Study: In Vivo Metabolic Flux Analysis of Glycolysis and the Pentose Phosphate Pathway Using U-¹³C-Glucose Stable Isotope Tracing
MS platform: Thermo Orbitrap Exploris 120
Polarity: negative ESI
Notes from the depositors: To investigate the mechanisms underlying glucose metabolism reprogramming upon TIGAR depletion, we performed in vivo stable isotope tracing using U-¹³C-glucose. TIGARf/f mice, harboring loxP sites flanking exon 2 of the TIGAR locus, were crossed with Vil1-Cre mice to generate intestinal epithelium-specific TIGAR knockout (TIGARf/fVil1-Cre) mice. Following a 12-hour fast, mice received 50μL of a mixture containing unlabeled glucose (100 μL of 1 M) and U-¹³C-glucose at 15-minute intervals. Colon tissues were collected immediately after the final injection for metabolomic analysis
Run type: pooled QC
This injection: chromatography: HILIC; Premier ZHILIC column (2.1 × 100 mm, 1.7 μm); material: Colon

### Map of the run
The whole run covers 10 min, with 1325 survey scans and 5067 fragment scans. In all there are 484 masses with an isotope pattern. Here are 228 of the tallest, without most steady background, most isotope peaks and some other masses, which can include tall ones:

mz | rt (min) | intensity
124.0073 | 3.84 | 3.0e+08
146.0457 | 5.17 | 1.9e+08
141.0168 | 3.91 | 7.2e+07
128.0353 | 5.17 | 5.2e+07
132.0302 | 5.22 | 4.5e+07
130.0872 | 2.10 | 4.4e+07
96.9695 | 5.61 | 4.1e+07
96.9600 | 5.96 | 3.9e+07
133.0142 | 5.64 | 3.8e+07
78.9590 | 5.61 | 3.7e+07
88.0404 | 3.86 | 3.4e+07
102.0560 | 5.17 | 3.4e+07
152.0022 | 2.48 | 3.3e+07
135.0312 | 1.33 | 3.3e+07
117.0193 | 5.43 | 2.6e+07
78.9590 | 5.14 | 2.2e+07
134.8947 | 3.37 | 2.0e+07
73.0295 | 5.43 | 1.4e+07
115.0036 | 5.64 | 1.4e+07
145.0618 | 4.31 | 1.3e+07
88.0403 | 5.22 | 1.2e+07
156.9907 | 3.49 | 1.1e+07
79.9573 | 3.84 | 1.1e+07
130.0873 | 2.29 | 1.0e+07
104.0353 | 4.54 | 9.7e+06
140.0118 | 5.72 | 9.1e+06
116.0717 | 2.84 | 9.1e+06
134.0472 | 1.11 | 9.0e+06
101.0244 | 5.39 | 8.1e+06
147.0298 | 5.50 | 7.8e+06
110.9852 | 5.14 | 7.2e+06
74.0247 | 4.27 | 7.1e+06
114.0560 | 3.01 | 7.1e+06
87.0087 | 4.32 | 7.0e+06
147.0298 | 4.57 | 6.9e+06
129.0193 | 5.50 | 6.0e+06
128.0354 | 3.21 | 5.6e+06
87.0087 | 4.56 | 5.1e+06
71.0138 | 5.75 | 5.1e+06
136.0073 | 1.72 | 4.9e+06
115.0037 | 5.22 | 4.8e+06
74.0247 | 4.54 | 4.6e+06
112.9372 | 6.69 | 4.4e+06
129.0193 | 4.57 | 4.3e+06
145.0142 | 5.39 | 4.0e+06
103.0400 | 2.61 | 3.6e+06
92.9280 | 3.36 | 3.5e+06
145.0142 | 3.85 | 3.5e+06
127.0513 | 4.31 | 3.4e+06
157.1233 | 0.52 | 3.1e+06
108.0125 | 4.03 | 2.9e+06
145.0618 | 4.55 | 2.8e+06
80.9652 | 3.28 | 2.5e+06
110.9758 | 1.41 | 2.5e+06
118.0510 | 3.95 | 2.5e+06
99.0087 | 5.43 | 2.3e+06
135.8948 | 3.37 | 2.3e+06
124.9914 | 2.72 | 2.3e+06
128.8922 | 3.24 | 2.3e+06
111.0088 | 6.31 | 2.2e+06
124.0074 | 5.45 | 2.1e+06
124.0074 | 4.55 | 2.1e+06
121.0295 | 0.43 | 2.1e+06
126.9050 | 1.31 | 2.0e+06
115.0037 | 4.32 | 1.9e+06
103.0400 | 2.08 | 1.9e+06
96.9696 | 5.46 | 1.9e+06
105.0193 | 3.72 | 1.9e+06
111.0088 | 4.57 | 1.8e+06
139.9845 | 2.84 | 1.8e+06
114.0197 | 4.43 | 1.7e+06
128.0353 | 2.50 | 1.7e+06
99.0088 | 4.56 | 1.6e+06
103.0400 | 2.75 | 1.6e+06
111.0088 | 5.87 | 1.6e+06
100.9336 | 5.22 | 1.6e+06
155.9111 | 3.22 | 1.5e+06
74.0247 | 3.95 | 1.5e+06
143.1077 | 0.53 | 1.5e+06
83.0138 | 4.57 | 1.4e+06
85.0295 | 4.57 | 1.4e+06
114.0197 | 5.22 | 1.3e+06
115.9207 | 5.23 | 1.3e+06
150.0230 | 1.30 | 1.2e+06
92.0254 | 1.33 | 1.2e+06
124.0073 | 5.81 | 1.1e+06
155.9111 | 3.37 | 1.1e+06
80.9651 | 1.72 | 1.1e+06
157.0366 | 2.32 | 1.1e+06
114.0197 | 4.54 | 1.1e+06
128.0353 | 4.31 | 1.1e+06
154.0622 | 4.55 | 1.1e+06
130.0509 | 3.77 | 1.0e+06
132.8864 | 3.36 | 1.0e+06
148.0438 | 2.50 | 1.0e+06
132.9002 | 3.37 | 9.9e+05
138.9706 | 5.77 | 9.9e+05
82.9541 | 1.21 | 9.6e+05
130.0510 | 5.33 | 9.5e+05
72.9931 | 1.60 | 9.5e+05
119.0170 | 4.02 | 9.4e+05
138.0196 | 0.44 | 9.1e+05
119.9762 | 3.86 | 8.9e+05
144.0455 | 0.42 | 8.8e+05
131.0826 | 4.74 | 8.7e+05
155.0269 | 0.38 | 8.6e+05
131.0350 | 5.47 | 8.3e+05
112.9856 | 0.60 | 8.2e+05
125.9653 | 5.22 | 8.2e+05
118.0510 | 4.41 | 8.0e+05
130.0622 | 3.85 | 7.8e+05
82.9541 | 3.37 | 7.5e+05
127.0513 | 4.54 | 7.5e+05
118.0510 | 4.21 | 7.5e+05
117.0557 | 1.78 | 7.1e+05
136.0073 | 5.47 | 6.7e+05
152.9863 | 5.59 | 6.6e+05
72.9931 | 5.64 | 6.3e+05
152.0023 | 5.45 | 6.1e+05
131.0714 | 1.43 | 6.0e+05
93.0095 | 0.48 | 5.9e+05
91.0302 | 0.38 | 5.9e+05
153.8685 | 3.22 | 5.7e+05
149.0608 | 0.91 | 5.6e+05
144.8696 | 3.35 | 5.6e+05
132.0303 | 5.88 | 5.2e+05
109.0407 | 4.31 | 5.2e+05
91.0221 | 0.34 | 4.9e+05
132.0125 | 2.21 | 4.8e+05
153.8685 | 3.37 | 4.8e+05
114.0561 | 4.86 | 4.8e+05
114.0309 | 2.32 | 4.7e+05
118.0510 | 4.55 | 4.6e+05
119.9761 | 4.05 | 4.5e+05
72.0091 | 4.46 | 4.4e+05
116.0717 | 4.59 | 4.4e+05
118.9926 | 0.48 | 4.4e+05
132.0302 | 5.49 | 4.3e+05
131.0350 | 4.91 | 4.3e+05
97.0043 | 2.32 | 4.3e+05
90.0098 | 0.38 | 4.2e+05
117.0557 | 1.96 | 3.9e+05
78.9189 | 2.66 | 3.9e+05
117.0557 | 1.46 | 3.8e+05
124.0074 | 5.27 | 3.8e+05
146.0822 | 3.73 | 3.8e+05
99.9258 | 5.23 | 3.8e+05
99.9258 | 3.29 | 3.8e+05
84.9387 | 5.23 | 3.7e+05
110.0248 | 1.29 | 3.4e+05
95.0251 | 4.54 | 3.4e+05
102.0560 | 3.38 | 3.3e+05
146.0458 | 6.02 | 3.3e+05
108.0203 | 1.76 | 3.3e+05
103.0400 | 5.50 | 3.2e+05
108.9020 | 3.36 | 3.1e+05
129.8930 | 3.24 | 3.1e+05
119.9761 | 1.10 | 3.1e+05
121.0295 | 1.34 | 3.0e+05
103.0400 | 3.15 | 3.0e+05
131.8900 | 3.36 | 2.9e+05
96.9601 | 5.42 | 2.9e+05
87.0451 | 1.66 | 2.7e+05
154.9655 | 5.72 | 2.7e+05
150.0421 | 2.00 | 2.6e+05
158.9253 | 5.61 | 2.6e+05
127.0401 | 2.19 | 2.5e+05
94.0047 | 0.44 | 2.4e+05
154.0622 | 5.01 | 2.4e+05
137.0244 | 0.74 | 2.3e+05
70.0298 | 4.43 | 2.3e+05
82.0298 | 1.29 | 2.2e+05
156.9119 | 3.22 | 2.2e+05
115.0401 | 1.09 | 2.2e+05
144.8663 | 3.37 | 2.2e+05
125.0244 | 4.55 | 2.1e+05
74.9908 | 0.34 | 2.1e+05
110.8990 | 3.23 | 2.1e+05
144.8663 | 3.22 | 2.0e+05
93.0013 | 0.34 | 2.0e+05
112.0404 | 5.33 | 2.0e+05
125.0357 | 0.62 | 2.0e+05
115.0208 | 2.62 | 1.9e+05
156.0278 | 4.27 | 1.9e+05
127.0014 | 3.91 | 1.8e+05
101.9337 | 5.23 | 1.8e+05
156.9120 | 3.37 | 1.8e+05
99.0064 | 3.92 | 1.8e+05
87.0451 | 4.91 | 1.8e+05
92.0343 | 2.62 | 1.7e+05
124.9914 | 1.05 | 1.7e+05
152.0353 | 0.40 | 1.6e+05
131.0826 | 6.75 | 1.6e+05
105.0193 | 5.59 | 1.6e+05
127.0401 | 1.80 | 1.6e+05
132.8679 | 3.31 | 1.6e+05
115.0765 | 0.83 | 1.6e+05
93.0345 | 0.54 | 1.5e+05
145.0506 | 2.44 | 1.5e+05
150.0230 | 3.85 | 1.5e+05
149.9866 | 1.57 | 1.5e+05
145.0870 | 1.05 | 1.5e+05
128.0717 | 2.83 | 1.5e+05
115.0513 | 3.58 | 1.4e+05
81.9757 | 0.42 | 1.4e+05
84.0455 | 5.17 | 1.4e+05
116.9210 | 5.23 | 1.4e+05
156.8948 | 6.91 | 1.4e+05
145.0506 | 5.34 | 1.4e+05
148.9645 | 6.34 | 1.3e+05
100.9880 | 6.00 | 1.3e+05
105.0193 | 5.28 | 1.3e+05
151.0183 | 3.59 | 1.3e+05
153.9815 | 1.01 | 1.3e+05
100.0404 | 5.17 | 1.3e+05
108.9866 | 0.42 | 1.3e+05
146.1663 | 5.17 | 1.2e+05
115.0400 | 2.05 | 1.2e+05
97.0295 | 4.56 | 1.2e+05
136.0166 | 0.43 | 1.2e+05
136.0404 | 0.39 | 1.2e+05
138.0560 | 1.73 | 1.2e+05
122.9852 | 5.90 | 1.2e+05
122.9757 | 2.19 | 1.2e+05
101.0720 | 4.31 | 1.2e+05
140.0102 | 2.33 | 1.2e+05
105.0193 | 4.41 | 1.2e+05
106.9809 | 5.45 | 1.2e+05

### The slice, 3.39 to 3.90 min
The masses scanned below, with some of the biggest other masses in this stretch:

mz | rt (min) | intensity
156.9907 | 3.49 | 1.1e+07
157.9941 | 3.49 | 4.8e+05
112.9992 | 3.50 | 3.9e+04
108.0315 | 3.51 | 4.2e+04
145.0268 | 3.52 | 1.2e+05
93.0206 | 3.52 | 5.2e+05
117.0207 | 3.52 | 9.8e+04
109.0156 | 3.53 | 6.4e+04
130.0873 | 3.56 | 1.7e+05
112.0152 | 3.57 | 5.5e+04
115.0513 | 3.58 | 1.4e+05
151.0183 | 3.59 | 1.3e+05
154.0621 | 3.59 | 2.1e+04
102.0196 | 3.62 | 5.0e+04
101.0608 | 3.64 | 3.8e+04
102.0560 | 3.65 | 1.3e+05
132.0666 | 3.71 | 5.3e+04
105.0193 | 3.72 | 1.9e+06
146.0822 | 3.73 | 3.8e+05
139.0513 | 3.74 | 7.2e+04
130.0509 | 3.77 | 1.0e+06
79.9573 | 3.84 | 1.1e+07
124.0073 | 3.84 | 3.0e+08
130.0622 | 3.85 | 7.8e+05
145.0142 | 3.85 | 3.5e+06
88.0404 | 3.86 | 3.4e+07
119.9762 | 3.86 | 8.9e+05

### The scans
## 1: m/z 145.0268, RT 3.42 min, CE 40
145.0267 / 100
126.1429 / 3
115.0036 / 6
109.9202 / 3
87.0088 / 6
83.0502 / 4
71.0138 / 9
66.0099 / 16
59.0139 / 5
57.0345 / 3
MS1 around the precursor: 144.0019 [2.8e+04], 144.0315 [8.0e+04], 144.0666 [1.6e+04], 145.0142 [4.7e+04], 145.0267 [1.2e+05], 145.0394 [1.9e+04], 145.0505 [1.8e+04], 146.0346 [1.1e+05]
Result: C5HN6-; most likely C5H2N6 as [M-H]-. No structure assigned. The spectrum may be mixed.

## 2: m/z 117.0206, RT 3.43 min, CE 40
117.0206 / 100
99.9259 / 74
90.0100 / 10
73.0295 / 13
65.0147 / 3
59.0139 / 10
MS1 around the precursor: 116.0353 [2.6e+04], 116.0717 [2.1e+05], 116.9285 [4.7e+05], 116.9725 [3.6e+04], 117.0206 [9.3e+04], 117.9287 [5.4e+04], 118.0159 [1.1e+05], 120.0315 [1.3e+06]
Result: Likely inorganic or metal-containing ion. This scan alone may not settle the call. The spectrum may be mixed.

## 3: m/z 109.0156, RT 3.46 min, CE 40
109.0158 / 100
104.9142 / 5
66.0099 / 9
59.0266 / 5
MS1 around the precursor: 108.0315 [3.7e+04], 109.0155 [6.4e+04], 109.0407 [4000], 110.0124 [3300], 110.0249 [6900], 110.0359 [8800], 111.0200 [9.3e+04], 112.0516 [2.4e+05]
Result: C3HN4O-; most likely C3H2N4O as [M-H]-. No structure assigned.

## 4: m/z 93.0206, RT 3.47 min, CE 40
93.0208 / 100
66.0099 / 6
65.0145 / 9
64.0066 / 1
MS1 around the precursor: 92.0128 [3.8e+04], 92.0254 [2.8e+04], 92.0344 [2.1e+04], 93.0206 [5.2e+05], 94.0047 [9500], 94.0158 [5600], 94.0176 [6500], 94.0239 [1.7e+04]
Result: C3HN4-; most likely C3H2N4 as [M-H]-. No structure assigned.

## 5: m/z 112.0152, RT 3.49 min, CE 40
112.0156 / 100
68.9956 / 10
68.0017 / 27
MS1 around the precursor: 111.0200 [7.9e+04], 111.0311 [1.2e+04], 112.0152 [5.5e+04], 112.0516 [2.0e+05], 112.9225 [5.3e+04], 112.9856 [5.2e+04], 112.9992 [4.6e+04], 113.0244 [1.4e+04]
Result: C3H2N3O2-; most likely C3H3N3O2 as [M-H]-. No structure assigned. The spectrum may be mixed.
Annotated peaks: m/z 112.0156 C3H2N3O2- precursor; m/z 68.0017 C2N2O-•

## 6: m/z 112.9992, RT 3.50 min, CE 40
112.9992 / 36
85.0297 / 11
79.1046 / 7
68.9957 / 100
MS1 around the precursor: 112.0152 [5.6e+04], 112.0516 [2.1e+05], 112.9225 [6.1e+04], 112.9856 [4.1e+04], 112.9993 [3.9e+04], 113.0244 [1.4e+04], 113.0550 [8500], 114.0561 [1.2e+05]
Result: C3HN2O3-; most likely C3H2N2O3 as [M-H]-. No structure assigned. Much of the strong signal is not assigned to this ion. The spectrum may be mixed.

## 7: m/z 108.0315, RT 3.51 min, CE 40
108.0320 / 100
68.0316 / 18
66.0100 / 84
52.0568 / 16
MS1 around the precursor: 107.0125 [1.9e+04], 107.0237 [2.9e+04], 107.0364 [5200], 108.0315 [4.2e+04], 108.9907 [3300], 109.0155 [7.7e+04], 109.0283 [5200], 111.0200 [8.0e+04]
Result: C3H2N5-; most likely C3H3N5 as [M-H]-. No structure assigned.

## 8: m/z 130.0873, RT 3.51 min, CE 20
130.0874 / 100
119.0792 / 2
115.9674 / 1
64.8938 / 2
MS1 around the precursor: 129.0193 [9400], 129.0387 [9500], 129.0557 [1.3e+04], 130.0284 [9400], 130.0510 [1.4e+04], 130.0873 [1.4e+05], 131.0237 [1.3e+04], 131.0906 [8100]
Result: Ion formula C6H12NO2-; adduct and structure open.

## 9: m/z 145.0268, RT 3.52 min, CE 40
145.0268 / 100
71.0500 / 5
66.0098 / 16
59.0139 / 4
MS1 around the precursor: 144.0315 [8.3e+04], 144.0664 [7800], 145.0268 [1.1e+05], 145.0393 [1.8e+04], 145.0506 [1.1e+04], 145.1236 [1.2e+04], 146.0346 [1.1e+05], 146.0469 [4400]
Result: Ion formula probably C5HN6-. This scan alone may not settle the call.

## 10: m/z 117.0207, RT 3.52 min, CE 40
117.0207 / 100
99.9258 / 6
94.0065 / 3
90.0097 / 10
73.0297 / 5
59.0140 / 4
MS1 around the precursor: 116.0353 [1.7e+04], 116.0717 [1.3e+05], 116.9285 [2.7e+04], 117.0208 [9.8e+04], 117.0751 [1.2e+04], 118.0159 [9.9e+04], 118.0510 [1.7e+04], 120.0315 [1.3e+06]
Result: Ion formula C5HN4-; adduct and structure open. Possibly formed in the source.

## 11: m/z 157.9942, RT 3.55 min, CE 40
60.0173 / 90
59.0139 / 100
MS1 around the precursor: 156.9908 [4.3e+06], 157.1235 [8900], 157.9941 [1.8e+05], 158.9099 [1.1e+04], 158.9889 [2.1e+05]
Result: Losses from the precursor: H3PO4 to 60.0173. No confident formula. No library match.

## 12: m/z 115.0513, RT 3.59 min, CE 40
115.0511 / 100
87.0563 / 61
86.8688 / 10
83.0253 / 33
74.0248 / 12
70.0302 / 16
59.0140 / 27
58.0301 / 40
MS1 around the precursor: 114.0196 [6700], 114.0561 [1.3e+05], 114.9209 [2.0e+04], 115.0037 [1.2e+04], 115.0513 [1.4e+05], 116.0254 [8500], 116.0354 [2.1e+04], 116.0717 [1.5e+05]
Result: C4H7N2O2-; most likely C4H8N2O2 as [M-H]-. No structure assigned. Likely class: Carboxylic acids and derivatives.
Annotated peaks: m/z 115.0511 C4H7N2O2- precursor; m/z 87.0563 C3H7N2O- loss of CO; m/z 83.0253 C3H3N2O- loss of CH4O; m/z 74.0248 C2H4NO2- loss of C2H3N; m/z 70.0302 C3H4NO- loss of CH3NO; m/z 59.0140 C2H3O2- loss of C2H4N2; m/z 58.0301 C2H4NO- loss of C2H3NO

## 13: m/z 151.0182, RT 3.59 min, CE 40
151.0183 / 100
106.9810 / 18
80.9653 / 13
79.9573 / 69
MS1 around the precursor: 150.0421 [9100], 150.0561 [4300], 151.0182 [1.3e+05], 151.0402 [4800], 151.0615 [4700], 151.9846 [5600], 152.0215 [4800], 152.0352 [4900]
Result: C3H7N2O3S-; most likely C3H8N2O3S as [M-H]-. No structure assigned. Likely class: Organic sulfonic acids and derivatives.
Chance of each structure for C3H8N2O3S [M-H]-: 0.11 NC=NCCS(=O)(=O)O (in silico); 0.10 C=NNCCS(=O)(=O)O (in silico); 0.79 something else
Annotated peaks: m/z 151.0183 C3H7N2O3S- precursor; m/z 106.9810 C2H3O3S- loss of CH4N2; m/z 80.9653 HO3S- loss of C3H6N2

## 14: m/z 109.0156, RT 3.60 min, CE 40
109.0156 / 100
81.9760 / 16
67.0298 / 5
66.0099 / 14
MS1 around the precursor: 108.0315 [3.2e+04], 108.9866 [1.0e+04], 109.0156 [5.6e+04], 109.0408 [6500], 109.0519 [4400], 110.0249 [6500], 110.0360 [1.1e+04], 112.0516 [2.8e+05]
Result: Ion formula probably C3HN4O-.

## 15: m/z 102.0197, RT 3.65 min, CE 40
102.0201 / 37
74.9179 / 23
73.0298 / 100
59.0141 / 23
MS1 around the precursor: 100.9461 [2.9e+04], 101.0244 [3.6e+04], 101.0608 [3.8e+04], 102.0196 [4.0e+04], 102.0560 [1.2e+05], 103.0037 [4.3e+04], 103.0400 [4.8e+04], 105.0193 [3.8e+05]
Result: C3H4NO3-; most likely C3H5NO3 as [M-H]-. No structure assigned. The spectrum may be mixed.

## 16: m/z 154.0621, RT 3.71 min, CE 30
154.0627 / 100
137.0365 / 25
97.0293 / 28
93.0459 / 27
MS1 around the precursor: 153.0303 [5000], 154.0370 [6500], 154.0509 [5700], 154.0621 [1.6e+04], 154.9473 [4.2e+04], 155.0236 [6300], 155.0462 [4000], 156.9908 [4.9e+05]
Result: Ion formula C6H8N3O2-; adduct and structure open. Likely class: Carboxylic acids and derivatives.
Annotated peaks: m/z 154.0627 C6H8N3O2- precursor; m/z 137.0365 C6H5N2O2- loss of NH3; m/z 97.0293 C5H5O2- loss of CH3N3; m/z 93.0459 C5H5N2- loss of CH3NO2

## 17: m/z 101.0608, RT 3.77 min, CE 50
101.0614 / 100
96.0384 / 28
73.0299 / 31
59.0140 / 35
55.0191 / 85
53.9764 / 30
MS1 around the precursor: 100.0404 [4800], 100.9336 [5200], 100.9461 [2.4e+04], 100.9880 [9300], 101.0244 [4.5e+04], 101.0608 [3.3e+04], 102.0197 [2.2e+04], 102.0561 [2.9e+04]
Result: C5H9O2-; most likely C5H10O2 as [M-H]-. No structure assigned. The spectrum may be mixed.
Chance of each structure for C5H10O2 [M-H]-: 0.15 1-propoxyethenol, C=C(O)OCCC; 0.06 Ethyl propionate, CCOC(=O)CC; 0.05 Methyl isobutyrate, COC(=O)C(C)C; 0.74 something else
Annotated peaks: m/z 101.0614 C5H9O2- precursor; m/z 73.0299 C3H5O2- loss of C2H4; m/z 59.0140 C2H3O2- loss of C3H6; m/z 55.0191 C3H3O- loss of C2H6O

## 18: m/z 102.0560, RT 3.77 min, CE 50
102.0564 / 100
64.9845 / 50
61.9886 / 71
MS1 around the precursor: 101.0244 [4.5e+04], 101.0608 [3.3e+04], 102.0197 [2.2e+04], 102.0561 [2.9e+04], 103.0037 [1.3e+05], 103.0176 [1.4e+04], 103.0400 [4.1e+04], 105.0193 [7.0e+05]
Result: Ion formula C4H8NO2-; adduct and structure open. This scan alone may not settle the call. Much of the strong signal is not assigned to this ion. The spectrum may be mixed.

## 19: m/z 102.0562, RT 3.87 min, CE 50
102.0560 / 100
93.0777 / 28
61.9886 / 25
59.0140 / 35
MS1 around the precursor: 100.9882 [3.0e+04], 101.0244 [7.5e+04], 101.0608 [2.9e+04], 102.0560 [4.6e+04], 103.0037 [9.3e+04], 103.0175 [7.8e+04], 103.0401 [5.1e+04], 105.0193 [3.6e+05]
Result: Ion formula probably C4H8NO2-.

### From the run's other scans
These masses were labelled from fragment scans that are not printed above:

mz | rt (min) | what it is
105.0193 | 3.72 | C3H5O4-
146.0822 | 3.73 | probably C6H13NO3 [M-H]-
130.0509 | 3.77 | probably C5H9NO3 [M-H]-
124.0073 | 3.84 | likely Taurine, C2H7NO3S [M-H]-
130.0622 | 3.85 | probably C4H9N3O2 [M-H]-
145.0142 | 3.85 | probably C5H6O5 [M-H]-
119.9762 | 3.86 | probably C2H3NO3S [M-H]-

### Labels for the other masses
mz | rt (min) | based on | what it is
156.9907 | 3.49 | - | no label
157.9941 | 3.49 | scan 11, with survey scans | probably an isotope peak of 156.9907
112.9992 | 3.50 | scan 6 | probably C3H2N2O3 [M-H]- (the spectrum may be mixed)
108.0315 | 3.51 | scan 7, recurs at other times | probably C3H3N5 [M-H]- (perhaps background, or a peak's tail)
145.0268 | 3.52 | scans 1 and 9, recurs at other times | probably C5H2N6 [M-H]- (the spectrum may be mixed) (perhaps background, or a peak's tail)
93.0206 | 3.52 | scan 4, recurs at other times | probably C3H2N4 [M-H]- (perhaps background, or a peak's tail)
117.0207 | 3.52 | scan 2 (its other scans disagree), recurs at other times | probably an inorganic or metal-containing ion (perhaps background, or a peak's tail)
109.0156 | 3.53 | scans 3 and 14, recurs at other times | probably C3H2N4O [M-H]- (perhaps background, or a peak's tail)
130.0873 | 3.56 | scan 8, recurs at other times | probably C6H12NO2- (perhaps background, or a peak's tail)
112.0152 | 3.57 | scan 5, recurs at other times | probably C3H3N3O2 [M-H]- (the spectrum may be mixed) (perhaps background, or a peak's tail)
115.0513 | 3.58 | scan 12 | probably C4H8N2O2 [M-H]-
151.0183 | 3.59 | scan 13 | probably C3H8N2O3S [M-H]-
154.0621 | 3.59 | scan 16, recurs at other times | C6H8N3O2- (perhaps background, or a peak's tail)
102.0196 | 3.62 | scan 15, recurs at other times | probably C3H5NO3 [M-H]- (the spectrum may be mixed) (perhaps background, or a peak's tail)
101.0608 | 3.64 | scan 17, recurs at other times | probably C5H10O2 [M-H]- (the spectrum may be mixed) (perhaps background, or a peak's tail)
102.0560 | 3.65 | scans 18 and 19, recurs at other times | probably C4H8NO2- (the spectrum may be mixed) (perhaps background, or a peak's tail)
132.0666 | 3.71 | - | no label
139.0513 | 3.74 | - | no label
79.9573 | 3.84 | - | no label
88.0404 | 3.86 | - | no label